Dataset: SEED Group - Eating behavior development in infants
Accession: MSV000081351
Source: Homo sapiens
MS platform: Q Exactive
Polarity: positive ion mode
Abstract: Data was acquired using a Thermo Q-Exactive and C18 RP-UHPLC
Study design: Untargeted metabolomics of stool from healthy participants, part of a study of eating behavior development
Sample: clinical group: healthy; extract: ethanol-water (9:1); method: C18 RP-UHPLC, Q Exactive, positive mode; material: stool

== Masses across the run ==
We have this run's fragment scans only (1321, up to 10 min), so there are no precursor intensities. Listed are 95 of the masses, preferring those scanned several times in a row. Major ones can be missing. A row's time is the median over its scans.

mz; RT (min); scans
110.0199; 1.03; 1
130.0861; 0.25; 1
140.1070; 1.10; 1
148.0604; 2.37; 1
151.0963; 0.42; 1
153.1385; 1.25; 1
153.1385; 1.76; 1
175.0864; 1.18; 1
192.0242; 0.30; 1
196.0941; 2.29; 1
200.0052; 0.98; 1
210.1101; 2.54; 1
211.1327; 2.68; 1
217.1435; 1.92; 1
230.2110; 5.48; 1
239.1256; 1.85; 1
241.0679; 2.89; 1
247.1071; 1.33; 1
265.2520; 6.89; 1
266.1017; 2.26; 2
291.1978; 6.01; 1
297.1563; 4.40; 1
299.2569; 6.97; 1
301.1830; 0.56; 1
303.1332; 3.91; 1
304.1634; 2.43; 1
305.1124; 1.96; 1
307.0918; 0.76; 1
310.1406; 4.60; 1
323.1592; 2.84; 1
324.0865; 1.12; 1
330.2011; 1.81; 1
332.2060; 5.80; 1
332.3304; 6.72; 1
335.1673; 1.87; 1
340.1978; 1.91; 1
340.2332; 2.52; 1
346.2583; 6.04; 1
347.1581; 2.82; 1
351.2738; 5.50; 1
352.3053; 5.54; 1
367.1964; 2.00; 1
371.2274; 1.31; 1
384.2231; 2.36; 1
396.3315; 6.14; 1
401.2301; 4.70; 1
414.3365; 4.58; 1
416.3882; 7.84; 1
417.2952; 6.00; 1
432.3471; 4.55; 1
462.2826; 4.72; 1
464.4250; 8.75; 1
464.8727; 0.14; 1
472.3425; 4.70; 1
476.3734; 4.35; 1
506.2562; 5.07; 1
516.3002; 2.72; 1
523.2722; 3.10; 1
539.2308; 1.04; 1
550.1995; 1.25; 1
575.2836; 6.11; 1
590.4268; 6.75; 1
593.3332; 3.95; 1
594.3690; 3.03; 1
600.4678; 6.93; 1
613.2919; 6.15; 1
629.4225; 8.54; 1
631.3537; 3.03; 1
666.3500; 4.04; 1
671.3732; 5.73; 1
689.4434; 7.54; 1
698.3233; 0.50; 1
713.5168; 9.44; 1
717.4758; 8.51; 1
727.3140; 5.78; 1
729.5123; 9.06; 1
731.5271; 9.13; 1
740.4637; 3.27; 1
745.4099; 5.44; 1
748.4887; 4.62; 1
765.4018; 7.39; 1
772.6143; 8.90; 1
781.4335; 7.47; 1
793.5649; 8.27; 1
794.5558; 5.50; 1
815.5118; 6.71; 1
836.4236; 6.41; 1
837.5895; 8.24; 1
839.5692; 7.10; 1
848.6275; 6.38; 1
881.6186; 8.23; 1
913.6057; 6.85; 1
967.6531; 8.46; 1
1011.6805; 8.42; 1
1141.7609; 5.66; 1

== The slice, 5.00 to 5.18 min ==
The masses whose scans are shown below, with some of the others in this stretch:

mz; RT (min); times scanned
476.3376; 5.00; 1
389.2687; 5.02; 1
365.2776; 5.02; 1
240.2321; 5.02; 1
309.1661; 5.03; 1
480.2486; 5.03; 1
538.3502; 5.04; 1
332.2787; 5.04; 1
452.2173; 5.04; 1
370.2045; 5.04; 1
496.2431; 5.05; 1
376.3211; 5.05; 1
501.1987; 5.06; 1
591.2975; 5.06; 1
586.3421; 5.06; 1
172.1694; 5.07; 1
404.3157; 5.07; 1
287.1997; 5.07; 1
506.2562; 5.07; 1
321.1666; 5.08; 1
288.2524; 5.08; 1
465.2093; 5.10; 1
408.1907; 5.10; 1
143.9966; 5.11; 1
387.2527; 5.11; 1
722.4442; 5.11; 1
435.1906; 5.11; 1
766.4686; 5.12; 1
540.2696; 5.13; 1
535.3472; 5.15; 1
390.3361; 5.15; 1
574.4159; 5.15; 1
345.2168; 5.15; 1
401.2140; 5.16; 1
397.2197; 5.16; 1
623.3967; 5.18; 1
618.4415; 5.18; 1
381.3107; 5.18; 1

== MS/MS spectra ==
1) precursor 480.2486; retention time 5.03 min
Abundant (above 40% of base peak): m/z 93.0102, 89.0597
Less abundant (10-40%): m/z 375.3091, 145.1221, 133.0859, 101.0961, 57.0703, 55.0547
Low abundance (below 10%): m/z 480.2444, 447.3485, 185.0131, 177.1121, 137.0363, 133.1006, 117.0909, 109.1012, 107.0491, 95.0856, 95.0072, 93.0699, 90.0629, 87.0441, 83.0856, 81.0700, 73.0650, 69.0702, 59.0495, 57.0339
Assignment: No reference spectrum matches. Formula candidates: C25H39NO6P+, score 0.11. Fragments with one fitting formula: 109.1012 C8H13+, 107.0491 C7H7O+, 101.0961 C6H13O+, 95.0856 C7H11+, 93.0699 C7H9+, 89.0597 C4H9O2+, 87.0441 C4H7O2+, 83.0856 C6H11+, 81.0700 C6H9+, 73.0650 C4H9O+, 69.0702 C5H9+, 59.0495 C3H7O+, 57.0703 C4H9+, 57.0339 C3H5O+, 55.0547 C4H7+.

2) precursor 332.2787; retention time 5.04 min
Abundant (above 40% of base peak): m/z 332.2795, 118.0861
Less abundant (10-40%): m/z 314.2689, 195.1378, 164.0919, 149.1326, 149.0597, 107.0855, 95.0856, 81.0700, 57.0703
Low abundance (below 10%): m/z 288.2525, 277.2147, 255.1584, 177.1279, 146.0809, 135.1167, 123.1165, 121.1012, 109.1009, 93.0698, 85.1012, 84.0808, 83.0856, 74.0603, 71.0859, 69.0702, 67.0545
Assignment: Best ion formula, uncertain: C18H38NO4+. A better scan would help confirm this.
Fragment ions: 332.2795: precursor; 314.2689: C18H36NO3+ (H2O lost); 288.2525: C16H34NO3+ (C2H4O lost); 177.1279: C12H17O+; 164.0919: C6H14NO4+; 149.1326: C11H17+; 135.1167: C10H15+; 123.1165: C9H15+; 121.1012: C9H13+; 109.1009: C8H13+; 107.0855: C8H11+; 95.0856: C7H11+; 93.0698: C7H9+; 85.1012: C6H13+; 83.0856: C6H11+; 81.0700: C6H9+; 71.0859: C5H11+; 69.0702: C5H9+; 67.0545: C5H7+; 57.0703: C4H9+

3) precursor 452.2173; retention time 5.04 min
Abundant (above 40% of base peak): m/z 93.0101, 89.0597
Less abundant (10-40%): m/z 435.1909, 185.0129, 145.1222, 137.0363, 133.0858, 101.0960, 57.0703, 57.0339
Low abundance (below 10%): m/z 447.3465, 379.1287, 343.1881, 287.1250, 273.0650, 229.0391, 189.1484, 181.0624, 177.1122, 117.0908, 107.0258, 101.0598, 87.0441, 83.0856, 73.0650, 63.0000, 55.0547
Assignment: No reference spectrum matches. Formula candidates: C16H40NO9P2+, score 0.74. If C16H40NO9P2+: peaks explained: 435.1909 C16H37O9P2+, 379.1287 C12H29O9P2+, 229.0391 C6H15O5P2+, 189.1484 C10H21O3+, 185.0129 C4H11O4P2+, 181.0624 C6H14O4P+, 177.1122 C8H17O4+, 145.1222 C8H17O2+, 137.0363 C4H10O3P+, 101.0960 C6H13O+, 89.0597 C4H9O2+, 83.0856 C6H11+, 73.0650 C4H9O+, 57.0703 C4H9+, 57.0339 C3H5O+, 55.0547 C4H7+. Losses from the precursor: NH3 to 435.1909.

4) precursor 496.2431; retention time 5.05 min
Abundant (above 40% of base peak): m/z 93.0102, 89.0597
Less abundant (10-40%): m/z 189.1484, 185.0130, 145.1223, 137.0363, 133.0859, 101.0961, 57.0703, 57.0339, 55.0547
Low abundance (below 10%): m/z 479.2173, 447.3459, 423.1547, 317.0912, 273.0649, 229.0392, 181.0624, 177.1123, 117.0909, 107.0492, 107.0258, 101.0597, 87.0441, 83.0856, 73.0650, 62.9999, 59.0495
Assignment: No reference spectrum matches. Formula candidates: C23H40NNaO7P+, score 0.49. Fragments with one fitting formula: 145.1223 C8H17O2+, 101.0961 C6H13O+, 89.0597 C4H9O2+, 83.0856 C6H11+, 73.0650 C4H9O+, 57.0703 C4H9+, 57.0339 C3H5O+, 55.0547 C4H7+.

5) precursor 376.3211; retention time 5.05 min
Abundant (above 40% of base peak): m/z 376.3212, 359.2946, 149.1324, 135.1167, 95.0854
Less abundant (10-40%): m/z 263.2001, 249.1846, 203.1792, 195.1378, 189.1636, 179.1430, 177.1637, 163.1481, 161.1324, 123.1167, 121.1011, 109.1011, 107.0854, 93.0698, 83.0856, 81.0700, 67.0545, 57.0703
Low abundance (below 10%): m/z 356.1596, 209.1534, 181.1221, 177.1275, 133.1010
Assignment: Ion C24H42NO2+, likely [M+H]+ of C24H41NO2; structure open. Likely class: Steroids and steroid derivatives.
Ranked candidates for C24H41NO2 [M+H]+: CC(CCC(=O)O)C1CCC2C3CCC4CC(N)CCC4(C)C3CCC12C (in silico) (11%); CC(CCC(=O)O)C1C(N)CC2C3CCC4CCCCC4(C)C3CCC21C (4%); CC(C(N)CC(=O)O)C1CCC2C3CCC4CCCCC4(C)C3CCC12C (3%); CC(CCC(=O)ON)C1CCC2C3CCC4CCCCC4(C)C3CCC12C (3%); none of these (79%)
Fragment ions: 376.3212: precursor; 359.2946: C24H39O2+ (NH3 lost); 263.2001: C17H27O2+; 249.1846: C16H25O2+; 209.1534: C13H21O2+; 203.1792: C15H23+; 195.1378: C12H19O2+; 189.1636: C14H21+; 181.1221: C11H17O2+; 179.1430: C12H19O+; 177.1637: C13H21+; 177.1275: C12H17O+; 163.1481: C12H19+; 161.1324: C12H17+; 149.1324: C11H17+; 135.1167: C10H15+; 123.1167: C9H15+; 121.1011: C9H13+; 109.1011: C8H13+; 107.0854: C8H11+; 95.0854: C7H11+; 93.0698: C7H9+; 83.0856: C6H11+; 81.0700: C6H9+; 67.0545: C5H7+; 57.0703: C4H9+

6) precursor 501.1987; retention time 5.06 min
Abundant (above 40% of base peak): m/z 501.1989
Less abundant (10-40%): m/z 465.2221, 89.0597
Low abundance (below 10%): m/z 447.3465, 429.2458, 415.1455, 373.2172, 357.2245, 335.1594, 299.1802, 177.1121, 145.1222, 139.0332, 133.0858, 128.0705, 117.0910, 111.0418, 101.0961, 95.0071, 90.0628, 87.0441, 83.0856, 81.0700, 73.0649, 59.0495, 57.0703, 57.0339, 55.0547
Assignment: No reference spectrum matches. No formula scored well. Losses from the precursor: HCl to 465.2221. Fragments with one fitting formula: 117.0910 C6H13O2+, 101.0961 C6H13O+, 89.0597 C4H9O2+, 87.0441 C4H7O2+, 83.0856 C6H11+, 81.0700 C6H9+, 73.0649 C4H9O+, 59.0495 C3H7O+, 57.0703 C4H9+, 57.0339 C3H5O+, 55.0547 C4H7+.

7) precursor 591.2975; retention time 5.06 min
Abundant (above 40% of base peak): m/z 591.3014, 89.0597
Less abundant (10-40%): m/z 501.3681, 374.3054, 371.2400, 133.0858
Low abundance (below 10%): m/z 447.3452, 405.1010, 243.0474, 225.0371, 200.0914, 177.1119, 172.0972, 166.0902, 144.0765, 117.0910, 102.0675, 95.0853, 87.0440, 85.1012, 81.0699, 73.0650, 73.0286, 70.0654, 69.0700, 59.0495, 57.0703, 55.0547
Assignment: Ion C26H48NaO13+, likely [M+Na]+ of C26H48O13; structure open. Another ion of the same compound would help confirm this.
Fragment ions: 591.3014: precursor; 405.1010: C14H22NaO12+; 371.2400: C18H36NaO6+; 243.0474: C8H12NaO7+; 225.0371: C8H10NaO6+; 177.1119: C8H17O4+; 117.0910: C6H13O2+; 95.0853: C7H11+; 89.0597: C4H9O2+; 87.0440: C4H7O2+; 85.1012: C6H13+; 81.0699: C6H9+; 73.0650: C4H9O+; 73.0286: C3H5O2+; 69.0700: C5H9+; 59.0495: C3H7O+; 57.0703: C4H9+; 55.0547: C4H7+

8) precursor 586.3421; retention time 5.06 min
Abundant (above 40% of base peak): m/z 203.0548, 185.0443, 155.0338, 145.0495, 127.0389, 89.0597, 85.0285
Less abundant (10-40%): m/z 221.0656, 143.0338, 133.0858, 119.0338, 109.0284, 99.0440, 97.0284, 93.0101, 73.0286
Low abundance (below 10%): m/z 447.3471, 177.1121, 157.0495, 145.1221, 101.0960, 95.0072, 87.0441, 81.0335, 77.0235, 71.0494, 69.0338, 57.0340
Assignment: Comes out with scan 7, and together they fit one molecule, C26H48O13, as [M+Na]+ there and [M+NH4]+ here. So this ion is probably C26H52NO13+.
Fragment ions: 221.0656: C8H13O7+; 203.0548: C8H11O6+; 185.0443: C8H9O5+; 177.1121: C8H17O4+; 157.0495: C7H9O4+; 155.0338: C7H7O4+; 145.1221: C8H17O2+; 145.0495: C6H9O4+; 143.0338: C6H7O4+; 127.0389: C6H7O3+; 119.0338: C4H7O4+; 109.0284: C6H5O2+; 101.0960: C6H13O+; 99.0440: C5H7O2+; 97.0284: C5H5O2+; 89.0597: C4H9O2+; 87.0441: C4H7O2+; 85.0285: C4H5O2+; 81.0335: C5H5O+; 77.0235: C2H5O3+; 73.0286: C3H5O2+; 71.0494: C4H7O+; 69.0338: C4H5O+; 57.0340: C3H5O+

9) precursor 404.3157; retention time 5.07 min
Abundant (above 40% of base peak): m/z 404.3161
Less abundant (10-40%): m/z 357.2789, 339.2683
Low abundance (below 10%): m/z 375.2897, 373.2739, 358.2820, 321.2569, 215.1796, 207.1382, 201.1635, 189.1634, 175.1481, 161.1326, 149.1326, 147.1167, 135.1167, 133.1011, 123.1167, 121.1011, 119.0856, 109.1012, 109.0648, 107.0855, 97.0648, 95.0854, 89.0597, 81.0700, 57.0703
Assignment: The ion is C25H42NO3+. Likely class: Steroids and steroid derivatives.
Fragment ions: 404.3161: precursor; 375.2897: C24H39O3+ (CH3N lost); 373.2739: C24H37O3+ (CH5N lost); 357.2789: C24H37O2+ (CH5NO lost); 339.2683: C24H35O+; 321.2569: C24H33+; 215.1796: C16H23+; 207.1382: C13H19O2+; 201.1635: C15H21+; 189.1634: C14H21+; 175.1481: C13H19+; 161.1326: C12H17+; 149.1326: C11H17+; 147.1167: C11H15+; 135.1167: C10H15+; 123.1167: C9H15+; 121.1011: C9H13+; 119.0856: C9H11+; 109.1012: C8H13+; 109.0648: C7H9O+; 107.0855: C8H11+; 97.0648: C6H9O+; 95.0854: C7H11+; 81.0700: C6H9+; 57.0703: C4H9+

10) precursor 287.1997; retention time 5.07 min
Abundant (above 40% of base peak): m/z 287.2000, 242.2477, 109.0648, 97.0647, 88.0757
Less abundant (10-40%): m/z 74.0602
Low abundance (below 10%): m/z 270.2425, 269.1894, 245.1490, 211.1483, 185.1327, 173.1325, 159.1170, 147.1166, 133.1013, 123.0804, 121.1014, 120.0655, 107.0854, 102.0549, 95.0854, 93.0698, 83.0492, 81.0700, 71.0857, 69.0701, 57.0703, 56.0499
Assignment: The ion is C19H27O2+. Likely class: Steroids and steroid derivatives.
Ranked candidates for C19H26O2 [M+H]+: 4-Androstene-3,17-dione, CC12CCC3C(CCC4=CC(=O)CCC43C)C1CCC2=O (10%); CC1C(=O)CCC2C1CC1C2CCC2=CC(=O)CCC21C (10%); CC12CCC3C(=C1CCC2O)CCC1=CC(=O)CCC13C (7%); CC12CCC3C(CCC4=CCC(=O)CC43C)C1CCC2=O (6%); CC12CCC3C(CCC4=CC(O)=CCC43C)C1CCC2=O (5%); none of these (62%)
Fragment ions: 287.2000: precursor; 269.1894: C19H25O+ (H2O lost); 123.0804: C8H11O+; 109.0648: C7H9O+; 97.0647: C6H9O+; 95.0854: C7H11+; 81.0700: C6H9+; 71.0857: C5H11+; 57.0703: C4H9+

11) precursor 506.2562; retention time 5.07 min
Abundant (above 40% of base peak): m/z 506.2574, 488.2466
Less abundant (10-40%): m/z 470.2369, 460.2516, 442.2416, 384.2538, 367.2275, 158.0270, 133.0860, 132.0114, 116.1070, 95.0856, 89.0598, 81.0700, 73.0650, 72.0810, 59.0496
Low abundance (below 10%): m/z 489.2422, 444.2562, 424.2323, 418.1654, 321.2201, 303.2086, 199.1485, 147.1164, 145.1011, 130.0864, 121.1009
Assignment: Best ion formula, uncertain: C27H40NO6S+.
Fragment ions: 506.2574: precursor; 488.2466: C27H38NO5S+ (H2O lost); 470.2369: C27H36NO4S+ (2 H2O lost); 460.2516: C26H38NO4S+ (CH2O2 lost); 444.2562: C26H38NO3S+ (CH2O3 lost); 442.2416: C26H36NO3S+ (CH2O2 + H2O lost); 424.2323: C26H34NO2S+; 384.2538: C24H34NO3+; 367.2275: C24H31O3+; 321.2201: C23H29O+; 199.1485: C15H19+; 158.0270: C6H8NO2S+; 147.1164: C11H15+; 145.1011: C11H13+; 132.0114: C4H6NO2S+; 130.0864: C6H12NO2+; 121.1009: C9H13+; 116.1070: C6H14NO+; 95.0856: C7H11+; 81.0700: C6H9+; 73.0650: C4H9O+; 72.0810: C4H10N+; 59.0496: C3H7O+

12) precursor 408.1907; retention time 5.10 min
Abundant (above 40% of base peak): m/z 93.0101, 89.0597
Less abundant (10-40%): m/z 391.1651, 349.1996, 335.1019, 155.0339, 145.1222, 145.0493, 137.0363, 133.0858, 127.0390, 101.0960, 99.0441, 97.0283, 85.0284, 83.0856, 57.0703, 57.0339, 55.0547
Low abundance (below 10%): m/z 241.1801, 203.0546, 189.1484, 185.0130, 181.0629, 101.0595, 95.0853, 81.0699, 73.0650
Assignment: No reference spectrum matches. No formula scored well. Losses from the precursor: NH3 to 391.1651. Fragments with one fitting formula: 127.0390 C6H7O3+, 101.0960 C6H13O+, 99.0441 C5H7O2+, 95.0853 C7H11+, 89.0597 C4H9O2+, 85.0284 C4H5O2+, 83.0856 C6H11+, 81.0699 C6H9+, 73.0650 C4H9O+, 57.0703 C4H9+, 57.0339 C3H5O+, 55.0547 C4H7+.

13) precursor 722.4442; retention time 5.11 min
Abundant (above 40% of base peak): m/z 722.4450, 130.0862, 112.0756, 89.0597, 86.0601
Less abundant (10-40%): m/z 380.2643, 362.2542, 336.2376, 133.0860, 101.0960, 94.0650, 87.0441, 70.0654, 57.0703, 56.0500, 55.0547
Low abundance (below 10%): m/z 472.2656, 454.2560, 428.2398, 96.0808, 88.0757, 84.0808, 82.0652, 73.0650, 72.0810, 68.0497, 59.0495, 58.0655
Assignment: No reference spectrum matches. Formula candidates: C32H69NO14P+, score 0.62; C39H64NO11+, score 0.36. If C32H69NO14P+: assigned product ions: 472.2656 C20H43NO9P+, 428.2398 C18H39NO8P+, 380.2643 C18H38NO7+, 362.2542 C18H36NO6+, 336.2376 C16H34NO6+, 130.0862 C6H12NO2+, 112.0756 C6H10NO+, 101.0960 C6H13O+, 96.0808 C6H10N+, 94.0650 C6H8N+, 89.0597 C4H9O2+, 88.0757 C4H10NO+, 87.0441 C4H7O2+, 86.0601 C4H8NO+, 84.0808 C5H10N+, 82.0652 C5H8N+, 73.0650 C4H9O+, 72.0810 C4H10N+, 70.0654 C4H8N+, 68.0497 C4H6N+, 59.0495 C3H7O+, 58.0655 C3H8N+, 57.0703 C4H9+, 56.0500 C3H6N+, 55.0547 C4H7+.

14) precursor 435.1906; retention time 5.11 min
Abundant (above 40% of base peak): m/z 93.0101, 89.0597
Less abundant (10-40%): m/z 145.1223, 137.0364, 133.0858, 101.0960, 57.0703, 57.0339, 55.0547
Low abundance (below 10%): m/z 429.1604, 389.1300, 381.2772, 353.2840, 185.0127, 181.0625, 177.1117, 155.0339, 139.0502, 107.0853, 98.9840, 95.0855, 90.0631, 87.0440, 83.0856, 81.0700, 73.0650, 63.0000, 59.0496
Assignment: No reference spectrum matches. Formula candidates: C16H37O9P2+, score 0.74. Top candidate: [M+H]+ of C16H36O9P2. If C16H37O9P2+: peaks explained: 185.0127 C4H11O4P2+, 181.0625 C6H14O4P+, 145.1223 C8H17O2+, 137.0364 C4H10O3P+, 101.0960 C6H13O+, 98.9840 H4O4P+, 89.0597 C4H9O2+, 83.0856 C6H11+, 81.0700 C6H9+, 73.0650 C4H9O+, 57.0703 C4H9+, 57.0339 C3H5O+, 55.0547 C4H7+.

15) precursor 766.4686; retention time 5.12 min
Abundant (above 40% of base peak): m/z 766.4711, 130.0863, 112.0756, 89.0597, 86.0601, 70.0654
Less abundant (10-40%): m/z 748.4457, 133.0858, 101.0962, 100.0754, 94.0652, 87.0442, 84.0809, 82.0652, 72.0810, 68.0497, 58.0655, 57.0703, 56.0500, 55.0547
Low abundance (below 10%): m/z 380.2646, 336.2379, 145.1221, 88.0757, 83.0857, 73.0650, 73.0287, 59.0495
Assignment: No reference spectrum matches. No formula scored well. Fragments with one fitting formula: 130.0863 C6H12NO2+, 112.0756 C6H10NO+, 101.0962 C6H13O+, 94.0652 C6H8N+, 89.0597 C4H9O2+, 88.0757 C4H10NO+, 87.0442 C4H7O2+, 86.0601 C4H8NO+, 84.0809 C5H10N+, 83.0857 C6H11+, 82.0652 C5H8N+, 73.0650 C4H9O+, 73.0287 C3H5O2+, 72.0810 C4H10N+, 70.0654 C4H8N+, 68.0497 C4H6N+, 59.0495 C3H7O+, 58.0655 C3H8N+, 57.0703 C4H9+, 56.0500 C3H6N+, 55.0547 C4H7+.

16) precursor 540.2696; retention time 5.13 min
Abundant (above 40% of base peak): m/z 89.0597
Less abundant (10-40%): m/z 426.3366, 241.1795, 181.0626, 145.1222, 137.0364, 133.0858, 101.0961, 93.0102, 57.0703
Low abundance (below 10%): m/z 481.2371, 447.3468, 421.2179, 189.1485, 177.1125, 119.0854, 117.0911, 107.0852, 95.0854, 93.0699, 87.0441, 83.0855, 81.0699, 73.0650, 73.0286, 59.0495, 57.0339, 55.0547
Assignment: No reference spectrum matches. No formula scored well. Fragments with one fitting formula: 145.1222 C8H17O2+, 119.0854 C9H11+, 107.0852 C8H11+, 101.0961 C6H13O+, 95.0854 C7H11+, 93.0699 C7H9+, 89.0597 C4H9O2+, 87.0441 C4H7O2+, 83.0855 C6H11+, 81.0699 C6H9+, 73.0650 C4H9O+, 73.0286 C3H5O2+, 59.0495 C3H7O+, 57.0703 C4H9+, 57.0339 C3H5O+, 55.0547 C4H7+.

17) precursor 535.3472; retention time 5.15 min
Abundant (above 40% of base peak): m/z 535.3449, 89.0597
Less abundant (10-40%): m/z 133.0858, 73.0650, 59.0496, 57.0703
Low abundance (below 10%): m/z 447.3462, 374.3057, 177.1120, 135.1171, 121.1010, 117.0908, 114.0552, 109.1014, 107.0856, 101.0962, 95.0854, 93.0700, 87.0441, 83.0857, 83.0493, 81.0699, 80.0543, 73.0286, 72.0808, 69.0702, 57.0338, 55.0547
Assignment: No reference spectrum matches. No formula scored well. Fragments with one fitting formula: 135.1171 C10H15+, 121.1010 C9H13+, 114.0552 C5H8NO2+, 109.1014 C8H13+, 107.0856 C8H11+, 101.0962 C6H13O+, 95.0854 C7H11+, 93.0700 C7H9+, 89.0597 C4H9O2+, 87.0441 C4H7O2+, 83.0857 C6H11+, 83.0493 C5H7O+, 81.0699 C6H9+, 73.0650 C4H9O+, 73.0286 C3H5O2+, 72.0808 C4H10N+, 69.0702 C5H9+, 59.0496 C3H7O+, 57.0703 C4H9+, 57.0338 C3H5O+, 55.0547 C4H7+.

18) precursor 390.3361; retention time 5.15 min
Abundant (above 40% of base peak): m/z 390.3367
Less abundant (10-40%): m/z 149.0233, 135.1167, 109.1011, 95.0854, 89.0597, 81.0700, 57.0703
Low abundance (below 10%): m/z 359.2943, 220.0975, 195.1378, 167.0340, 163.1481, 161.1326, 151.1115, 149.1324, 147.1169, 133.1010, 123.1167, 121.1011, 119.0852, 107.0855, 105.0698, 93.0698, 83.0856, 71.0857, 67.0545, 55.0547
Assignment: Best ion formula, uncertain: C25H44NO2+. Likely class: Steroids and steroid derivatives.
Fragment ions: 390.3367: precursor; 359.2943: C24H39O2+ (CH5N lost); 195.1378: C12H19O2+; 163.1481: C12H19+; 161.1326: C12H17+; 151.1115: C10H15O+; 149.1324: C11H17+; 147.1169: C11H15+; 135.1167: C10H15+; 123.1167: C9H15+; 121.1011: C9H13+; 119.0852: C9H11+; 109.1011: C8H13+; 107.0855: C8H11+; 105.0698: C8H9+; 95.0854: C7H11+; 93.0698: C7H9+; 83.0856: C6H11+; 81.0700: C6H9+; 71.0857: C5H11+; 67.0545: C5H7+; 57.0703: C4H9+; 55.0547: C4H7+

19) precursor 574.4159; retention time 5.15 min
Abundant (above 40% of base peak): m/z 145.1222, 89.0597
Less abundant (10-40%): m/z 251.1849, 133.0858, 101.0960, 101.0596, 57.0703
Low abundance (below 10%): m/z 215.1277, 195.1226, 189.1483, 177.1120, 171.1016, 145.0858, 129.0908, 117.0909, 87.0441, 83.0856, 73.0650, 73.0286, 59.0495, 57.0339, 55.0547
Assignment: Ion C27H60NO11+, likely [M+NH4]+ of C27H56O11; structure open. Likely class: Organooxygen compounds.
Ranked candidates for C27H56O11 [M+NH4]+: CCCCOCCOCCOCCOCCOCCOCCOCCOCCOCCOCCOC(C)C (21%); CCCCOCCOCCOCCOCCOCCOCCOCCOCCOCCOCCOCCC (6%); none of these (73%)
Fragment ions: 251.1849: C12H27O5+; 189.1483: C10H21O3+; 177.1120: C8H17O4+; 145.1222: C8H17O2+; 145.0858: C7H13O3+; 117.0909: C6H13O2+; 101.0960: C6H13O+; 101.0596: C5H9O2+; 89.0597: C4H9O2+; 87.0441: C4H7O2+; 83.0856: C6H11+; 73.0650: C4H9O+; 59.0495: C3H7O+; 57.0703: C4H9+; 55.0547: C4H7+

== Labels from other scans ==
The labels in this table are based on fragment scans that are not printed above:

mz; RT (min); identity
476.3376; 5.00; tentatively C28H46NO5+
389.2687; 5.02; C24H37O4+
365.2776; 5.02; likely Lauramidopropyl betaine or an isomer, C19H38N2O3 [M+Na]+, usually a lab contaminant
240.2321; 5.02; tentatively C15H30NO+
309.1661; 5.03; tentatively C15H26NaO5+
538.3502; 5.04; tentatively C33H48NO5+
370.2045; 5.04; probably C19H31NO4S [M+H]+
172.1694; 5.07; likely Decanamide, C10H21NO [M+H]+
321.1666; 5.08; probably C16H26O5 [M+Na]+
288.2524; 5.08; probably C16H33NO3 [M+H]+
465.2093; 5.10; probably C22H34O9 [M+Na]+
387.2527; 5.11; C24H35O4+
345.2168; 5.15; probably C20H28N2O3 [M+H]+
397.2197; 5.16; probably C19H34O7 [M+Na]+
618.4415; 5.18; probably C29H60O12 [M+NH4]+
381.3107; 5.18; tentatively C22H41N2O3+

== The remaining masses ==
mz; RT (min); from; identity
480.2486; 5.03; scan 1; unassigned
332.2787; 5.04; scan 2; tentatively C18H38NO4+
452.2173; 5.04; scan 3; unassigned
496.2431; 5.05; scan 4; unassigned
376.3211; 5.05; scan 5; probably C24H41NO2 [M+H]+
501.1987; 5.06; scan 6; unassigned
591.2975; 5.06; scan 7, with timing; probably [M+Na]+ of the molecule that gives 586.3421 (C26H48O13)
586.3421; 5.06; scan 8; probably C26H48O13 [M+NH4]+
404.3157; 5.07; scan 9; C25H42NO3+
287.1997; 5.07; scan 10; C19H27O2+
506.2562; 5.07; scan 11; tentatively C27H40NO6S+
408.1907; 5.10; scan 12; unassigned
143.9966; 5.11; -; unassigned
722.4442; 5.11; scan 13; unassigned
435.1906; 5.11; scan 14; unassigned
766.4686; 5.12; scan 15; unassigned
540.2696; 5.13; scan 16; unassigned
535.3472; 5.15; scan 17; unassigned
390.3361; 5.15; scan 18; tentatively C25H44NO2+
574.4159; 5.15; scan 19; probably C27H56O11 [M+NH4]+
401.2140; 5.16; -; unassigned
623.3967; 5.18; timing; probably [M+Na]+ of the molecule that gives 618.4415 (C29H60O12)

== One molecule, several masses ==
- At 5.06 min, 2 masses probably come from one molecule, C26H48O13: 586.3421 [M+NH4]+ and 591.2975 [M+Na]+.
- At 5.18 min, 2 masses probably come from one molecule, C29H60O12: 618.4415 [M+NH4]+ and 623.3967 [M+Na]+.